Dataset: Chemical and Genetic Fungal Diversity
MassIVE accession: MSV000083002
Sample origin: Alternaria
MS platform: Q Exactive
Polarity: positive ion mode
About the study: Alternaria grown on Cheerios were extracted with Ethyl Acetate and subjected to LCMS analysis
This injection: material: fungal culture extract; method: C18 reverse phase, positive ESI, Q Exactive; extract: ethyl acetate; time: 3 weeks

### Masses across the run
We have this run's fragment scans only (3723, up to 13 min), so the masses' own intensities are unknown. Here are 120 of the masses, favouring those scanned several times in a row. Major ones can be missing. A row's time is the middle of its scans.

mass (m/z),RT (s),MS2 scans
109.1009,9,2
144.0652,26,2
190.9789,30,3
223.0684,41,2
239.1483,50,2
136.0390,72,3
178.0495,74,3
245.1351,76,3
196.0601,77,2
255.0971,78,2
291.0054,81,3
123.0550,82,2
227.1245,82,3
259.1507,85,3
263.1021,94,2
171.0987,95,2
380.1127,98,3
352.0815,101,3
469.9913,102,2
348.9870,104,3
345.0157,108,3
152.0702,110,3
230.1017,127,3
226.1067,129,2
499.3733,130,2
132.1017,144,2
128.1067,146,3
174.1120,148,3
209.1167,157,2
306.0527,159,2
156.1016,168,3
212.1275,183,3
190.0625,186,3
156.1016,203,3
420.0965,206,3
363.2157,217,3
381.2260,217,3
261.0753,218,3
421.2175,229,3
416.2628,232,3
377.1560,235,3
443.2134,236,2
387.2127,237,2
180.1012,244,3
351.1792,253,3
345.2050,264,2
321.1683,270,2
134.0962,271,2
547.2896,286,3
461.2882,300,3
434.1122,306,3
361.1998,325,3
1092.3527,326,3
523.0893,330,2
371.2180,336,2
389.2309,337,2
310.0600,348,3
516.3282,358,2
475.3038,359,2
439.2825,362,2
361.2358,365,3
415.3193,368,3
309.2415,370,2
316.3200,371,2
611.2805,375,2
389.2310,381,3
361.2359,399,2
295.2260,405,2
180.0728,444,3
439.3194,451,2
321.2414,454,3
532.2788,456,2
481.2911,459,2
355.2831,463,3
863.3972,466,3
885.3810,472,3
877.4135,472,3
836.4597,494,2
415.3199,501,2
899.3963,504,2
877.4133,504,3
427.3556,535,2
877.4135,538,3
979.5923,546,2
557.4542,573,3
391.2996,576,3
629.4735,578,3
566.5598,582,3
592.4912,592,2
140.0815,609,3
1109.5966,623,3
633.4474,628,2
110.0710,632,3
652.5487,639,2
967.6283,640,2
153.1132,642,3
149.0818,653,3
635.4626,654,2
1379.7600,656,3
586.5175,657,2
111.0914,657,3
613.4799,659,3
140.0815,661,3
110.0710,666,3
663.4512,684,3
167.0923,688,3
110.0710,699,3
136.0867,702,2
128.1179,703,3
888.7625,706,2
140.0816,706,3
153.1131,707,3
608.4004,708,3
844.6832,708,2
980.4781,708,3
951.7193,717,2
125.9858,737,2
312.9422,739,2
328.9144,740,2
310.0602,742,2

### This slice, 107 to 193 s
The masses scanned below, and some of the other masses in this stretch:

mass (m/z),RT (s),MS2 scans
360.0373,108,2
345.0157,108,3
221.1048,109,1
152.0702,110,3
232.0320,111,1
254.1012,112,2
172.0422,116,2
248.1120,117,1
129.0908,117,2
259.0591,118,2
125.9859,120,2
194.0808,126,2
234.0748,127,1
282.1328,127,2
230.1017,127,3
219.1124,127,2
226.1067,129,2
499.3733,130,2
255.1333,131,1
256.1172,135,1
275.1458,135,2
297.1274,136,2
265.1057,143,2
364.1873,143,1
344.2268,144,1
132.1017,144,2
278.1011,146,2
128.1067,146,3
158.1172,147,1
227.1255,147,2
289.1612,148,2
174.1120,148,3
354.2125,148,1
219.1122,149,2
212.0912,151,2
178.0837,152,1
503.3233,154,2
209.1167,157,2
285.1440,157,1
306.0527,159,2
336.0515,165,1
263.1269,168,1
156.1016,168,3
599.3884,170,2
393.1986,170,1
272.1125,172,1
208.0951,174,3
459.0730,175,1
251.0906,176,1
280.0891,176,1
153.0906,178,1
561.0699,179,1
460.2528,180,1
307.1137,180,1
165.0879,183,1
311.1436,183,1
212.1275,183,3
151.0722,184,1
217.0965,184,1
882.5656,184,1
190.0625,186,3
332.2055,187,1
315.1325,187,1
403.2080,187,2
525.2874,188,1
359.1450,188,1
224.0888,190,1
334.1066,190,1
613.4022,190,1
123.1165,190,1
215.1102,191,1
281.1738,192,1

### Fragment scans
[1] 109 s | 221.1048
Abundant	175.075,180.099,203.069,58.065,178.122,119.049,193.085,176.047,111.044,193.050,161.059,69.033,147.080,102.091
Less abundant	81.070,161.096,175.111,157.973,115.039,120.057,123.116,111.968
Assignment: Losses from the precursor: C2H7N to 176.047. Low-mass fragments fit 102.091 C5H12NO+, 81.070 C6H9+, 69.033 C4H5O+, 58.065 C3H8N+. No confident formula. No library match.

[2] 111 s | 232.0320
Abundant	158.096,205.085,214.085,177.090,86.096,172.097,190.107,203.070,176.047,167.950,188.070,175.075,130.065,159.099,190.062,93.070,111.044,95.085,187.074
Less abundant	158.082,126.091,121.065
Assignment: Low-mass fragments fit 111.044 C6H7O2+. No confident formula. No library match.

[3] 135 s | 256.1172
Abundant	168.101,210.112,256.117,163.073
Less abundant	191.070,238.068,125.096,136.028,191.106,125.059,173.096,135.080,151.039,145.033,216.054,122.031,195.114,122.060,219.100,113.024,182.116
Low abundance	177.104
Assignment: Losses from the precursor: CH2O2 to 210.112. Ion C12H18NO5+, likely [M+H]+ of C12H17NO5; structure open.

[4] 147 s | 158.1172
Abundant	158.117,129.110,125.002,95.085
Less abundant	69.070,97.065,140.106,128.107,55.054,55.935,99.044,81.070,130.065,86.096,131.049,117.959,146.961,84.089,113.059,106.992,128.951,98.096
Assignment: Losses from the precursor: H2O to 140.106, CH2O to 128.107, C2H7N to 113.059, C3H9N to 99.044. Ion formula C8H16NO2+; adduct and structure open.

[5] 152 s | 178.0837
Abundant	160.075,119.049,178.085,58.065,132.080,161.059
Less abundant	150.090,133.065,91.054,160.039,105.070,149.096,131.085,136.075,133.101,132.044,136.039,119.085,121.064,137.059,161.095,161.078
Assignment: Ion formula C8H13NNaO2+; adduct and structure open. This ion alone may not settle the call.

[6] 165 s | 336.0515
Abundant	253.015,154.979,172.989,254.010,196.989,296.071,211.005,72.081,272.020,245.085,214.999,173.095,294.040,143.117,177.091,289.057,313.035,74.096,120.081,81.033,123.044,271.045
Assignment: Losses from the precursor: C2H2O to 294.040. Low-mass fragments fit 123.044 C7H7O2+, 120.081 C8H10N+, 81.033 C5H5O+, 74.096 C4H12N+, 72.081 C4H10N+. Often a marker: 120.081 (phenylalanine immonium); isomers are possible. No confident formula. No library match.

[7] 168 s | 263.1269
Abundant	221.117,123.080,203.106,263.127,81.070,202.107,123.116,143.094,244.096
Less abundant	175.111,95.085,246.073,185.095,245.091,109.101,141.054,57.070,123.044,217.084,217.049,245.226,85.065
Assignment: Losses from the precursor: C2H2O to 221.117, C2H4O2 to 203.106. Ion C15H19O4+, likely [M+H]+ of C15H18O4; structure open.

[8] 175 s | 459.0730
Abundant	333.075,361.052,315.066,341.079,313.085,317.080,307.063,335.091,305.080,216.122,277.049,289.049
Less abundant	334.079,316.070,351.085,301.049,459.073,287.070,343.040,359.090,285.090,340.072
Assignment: No confident formula. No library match.

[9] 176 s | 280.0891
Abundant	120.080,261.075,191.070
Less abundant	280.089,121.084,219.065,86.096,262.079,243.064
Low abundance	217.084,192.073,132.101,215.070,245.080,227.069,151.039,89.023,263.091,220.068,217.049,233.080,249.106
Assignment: Low-mass fragments fit 86.096 C5H12N+. No confident formula. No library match.

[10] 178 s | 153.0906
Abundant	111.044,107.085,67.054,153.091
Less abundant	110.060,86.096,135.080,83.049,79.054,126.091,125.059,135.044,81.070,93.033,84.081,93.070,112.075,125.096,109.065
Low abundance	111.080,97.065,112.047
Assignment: Losses from the precursor: H2O to 135.080, C2H4 to 125.059, C3H6 to 111.044, CH2O2 to 107.085. Low-mass fragments fit 135.080 C9H11O+, 111.044 C6H7O2+, 110.060 C6H8NO+, 107.085 C8H11+, 67.054 C5H7+. No confident formula. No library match.

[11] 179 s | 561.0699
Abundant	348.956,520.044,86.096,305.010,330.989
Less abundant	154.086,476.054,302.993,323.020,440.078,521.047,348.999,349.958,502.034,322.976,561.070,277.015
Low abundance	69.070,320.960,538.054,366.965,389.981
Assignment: Low-mass fragments fit 154.086 C8H12NO2+, 86.096 C5H12N+. Often a marker: 86.096 (leucine or isoleucine immonium); isomers are possible. No confident formula. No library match.

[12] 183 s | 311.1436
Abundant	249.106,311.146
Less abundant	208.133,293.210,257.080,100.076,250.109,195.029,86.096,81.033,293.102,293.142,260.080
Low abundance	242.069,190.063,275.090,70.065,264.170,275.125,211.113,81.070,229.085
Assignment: Low-mass fragments fit 100.076 C5H10NO+, 86.096 C5H12N+, 81.033 C5H5O+. No confident formula. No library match.

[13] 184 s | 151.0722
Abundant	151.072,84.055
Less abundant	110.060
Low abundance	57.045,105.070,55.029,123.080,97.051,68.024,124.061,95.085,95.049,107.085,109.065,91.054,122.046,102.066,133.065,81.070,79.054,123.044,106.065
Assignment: Low-mass fragments fit 110.060 C6H8NO+, 97.051 C3H5N4+, 84.055 C3H6N3+, 68.024 C2H2N3+, 57.045 C2H5N2+. No confident formula. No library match.

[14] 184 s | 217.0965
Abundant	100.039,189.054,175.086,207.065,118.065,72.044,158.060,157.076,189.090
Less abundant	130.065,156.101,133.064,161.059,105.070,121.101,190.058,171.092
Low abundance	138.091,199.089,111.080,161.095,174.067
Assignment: Losses from the precursor: C2H2O to 175.086, C2H4O2 to 157.076. Tentatively N-Acetyl-beta-oxotryptamine, CC(=O)NCC(=O)c1c[nH]c2ccccc12 (C12H12N2O2, [M+H]+). Likely class: Indoles and derivatives.
Candidates for C12H12N2O2 [M+H]+, with the chance of each:
N-Acetyl-beta-oxotryptamine, CC(=O)NCC(=O)c1c[nH]c2ccccc12, p=0.69
N-[(1S)-1-(1H-indol-3-yl)-2-oxoethyl]acetamide, CC(=O)NC(C=O)c1c[nH]c2ccccc12, p=0.04
not listed, p=0.27

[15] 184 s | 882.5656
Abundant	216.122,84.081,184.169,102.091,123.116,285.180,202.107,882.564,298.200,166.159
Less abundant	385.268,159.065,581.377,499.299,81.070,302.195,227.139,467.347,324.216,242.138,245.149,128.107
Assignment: Low-mass fragments fit 166.159 C11H20N+, 159.065 C7H11O4+, 123.116 C9H15+, 102.091 C5H12NO+, 84.081 C5H10N+. Often a marker: 84.081 (lysine or pipecolate immonium); isomers are possible. No confident formula. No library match.

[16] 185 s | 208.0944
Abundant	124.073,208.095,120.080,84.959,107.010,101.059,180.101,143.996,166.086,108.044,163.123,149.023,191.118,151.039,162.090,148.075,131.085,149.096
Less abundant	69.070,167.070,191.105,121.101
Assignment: Losses from the precursor: CH2O2 to 162.090. Best ion formula, uncertain: C9H15NNaO3+. The call may need more than this one scan.

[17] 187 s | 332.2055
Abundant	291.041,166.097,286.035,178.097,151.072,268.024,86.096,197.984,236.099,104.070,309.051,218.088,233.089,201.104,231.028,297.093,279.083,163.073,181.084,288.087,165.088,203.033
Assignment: Best ion formula, uncertain: C16H30NO6+. This scan alone may not settle the call. Some main peaks are unassigned, so the spectrum may be mixed.

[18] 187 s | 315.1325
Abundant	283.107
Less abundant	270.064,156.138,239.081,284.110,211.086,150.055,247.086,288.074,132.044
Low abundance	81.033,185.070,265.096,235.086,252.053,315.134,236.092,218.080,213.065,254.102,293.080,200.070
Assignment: Losses from the precursor: CH4O to 283.107. Best ion formula, uncertain: C17H19N2O4+.

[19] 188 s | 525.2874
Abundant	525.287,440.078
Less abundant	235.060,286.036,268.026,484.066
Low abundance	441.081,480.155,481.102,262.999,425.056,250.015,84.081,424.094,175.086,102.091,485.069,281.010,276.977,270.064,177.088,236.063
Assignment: Best ion formula, uncertain: C22H46NaO12+. This ion alone may not settle the call.

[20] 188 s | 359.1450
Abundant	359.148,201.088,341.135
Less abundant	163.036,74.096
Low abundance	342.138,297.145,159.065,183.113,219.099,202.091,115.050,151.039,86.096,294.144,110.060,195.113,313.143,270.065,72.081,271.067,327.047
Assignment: Losses from the precursor: H2O to 341.135. Low-mass fragments fit 159.065 C7H11O4+, 115.050 C4H7N2O2+, 74.096 C4H12N+. Ranked ion formulas (unconfirmed): C16H19N6O4+, score 0.81. The first would be C16H18N6O4 as [M+H]+. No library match.

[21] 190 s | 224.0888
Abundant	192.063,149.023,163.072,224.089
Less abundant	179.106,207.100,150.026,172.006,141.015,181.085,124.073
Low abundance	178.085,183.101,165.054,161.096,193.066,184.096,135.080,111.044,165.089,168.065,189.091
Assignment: Losses from the precursor: CH4O to 192.063. Best ion formula, uncertain: C9H15NNaO4+. This scan alone may not settle the call.

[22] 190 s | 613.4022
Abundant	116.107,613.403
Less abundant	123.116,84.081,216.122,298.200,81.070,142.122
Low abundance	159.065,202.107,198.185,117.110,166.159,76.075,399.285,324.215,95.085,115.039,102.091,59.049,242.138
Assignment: Best ion formula, uncertain: C32H57N2O9+.

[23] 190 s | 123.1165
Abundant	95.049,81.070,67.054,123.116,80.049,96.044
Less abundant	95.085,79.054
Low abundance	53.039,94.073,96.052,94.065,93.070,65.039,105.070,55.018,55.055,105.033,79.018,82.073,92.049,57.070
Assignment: Losses from the precursor: C2H4 to 95.085, C3H6 to 81.070, C4H8 to 67.054. Ion formula C9H15+; adduct and structure open.

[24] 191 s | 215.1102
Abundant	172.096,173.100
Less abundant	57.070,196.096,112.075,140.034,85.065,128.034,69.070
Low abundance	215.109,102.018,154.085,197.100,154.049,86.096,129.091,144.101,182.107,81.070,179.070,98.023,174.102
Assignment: Ion formula C10H16NO4+; adduct and structure open. What was isolated is the M+1 isotope of that ion.

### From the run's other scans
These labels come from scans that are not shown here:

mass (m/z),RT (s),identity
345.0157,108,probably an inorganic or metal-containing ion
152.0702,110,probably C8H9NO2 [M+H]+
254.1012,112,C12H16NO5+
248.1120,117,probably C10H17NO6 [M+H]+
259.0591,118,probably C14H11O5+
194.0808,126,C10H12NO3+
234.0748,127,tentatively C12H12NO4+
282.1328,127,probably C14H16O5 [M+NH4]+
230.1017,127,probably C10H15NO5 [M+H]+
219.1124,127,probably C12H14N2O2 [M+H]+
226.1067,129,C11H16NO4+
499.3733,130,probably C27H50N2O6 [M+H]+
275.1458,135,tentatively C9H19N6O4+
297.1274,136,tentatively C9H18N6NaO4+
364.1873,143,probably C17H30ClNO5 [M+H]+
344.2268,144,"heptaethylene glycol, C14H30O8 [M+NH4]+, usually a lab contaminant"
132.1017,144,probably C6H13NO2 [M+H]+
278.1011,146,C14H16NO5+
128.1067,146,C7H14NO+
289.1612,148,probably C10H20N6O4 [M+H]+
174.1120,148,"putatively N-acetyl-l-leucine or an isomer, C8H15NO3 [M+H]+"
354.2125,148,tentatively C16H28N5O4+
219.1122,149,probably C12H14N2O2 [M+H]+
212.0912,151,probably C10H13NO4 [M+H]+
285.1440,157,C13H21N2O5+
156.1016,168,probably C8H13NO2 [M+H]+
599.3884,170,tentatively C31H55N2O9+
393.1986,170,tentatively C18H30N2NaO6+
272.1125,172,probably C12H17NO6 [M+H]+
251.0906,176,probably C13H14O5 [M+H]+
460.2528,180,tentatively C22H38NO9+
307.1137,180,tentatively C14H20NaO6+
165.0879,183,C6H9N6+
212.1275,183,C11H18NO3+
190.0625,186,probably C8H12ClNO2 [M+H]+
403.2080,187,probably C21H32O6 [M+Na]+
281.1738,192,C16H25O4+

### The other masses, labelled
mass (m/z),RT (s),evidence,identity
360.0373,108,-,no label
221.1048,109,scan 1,no label
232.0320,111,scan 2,no label
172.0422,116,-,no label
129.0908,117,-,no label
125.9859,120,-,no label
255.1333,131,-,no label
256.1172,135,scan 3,probably C12H17NO5 [M+H]+
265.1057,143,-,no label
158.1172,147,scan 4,C8H16NO2+
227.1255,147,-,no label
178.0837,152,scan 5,probably C8H13NNaO2+
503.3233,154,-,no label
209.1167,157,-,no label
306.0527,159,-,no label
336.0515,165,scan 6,no label
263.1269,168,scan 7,probably C15H18O4 [M+H]+
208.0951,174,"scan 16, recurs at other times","tentatively C9H15NNaO3+ (perhaps background, or a peak's tail)"
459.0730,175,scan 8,no label
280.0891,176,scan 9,no label
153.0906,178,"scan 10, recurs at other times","no label (perhaps background, or a peak's tail)"
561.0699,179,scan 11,no label
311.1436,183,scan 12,no label
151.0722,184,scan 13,no label
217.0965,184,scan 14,"tentatively N-Acetyl-beta-oxotryptamine, C12H12N2O2 [M+H]+"
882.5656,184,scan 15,no label
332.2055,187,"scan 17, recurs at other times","tentatively C16H30NO6+ (the spectrum may be mixed) (perhaps background, or a peak's tail)"
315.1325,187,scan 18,tentatively C17H19N2O4+
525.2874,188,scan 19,tentatively C22H46NaO12+
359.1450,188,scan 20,no label
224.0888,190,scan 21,tentatively C9H15NNaO4+
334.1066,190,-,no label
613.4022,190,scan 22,tentatively C32H57N2O9+
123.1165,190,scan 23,probably C9H15+
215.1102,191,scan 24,perhaps an isotope peak of C10H16NO4+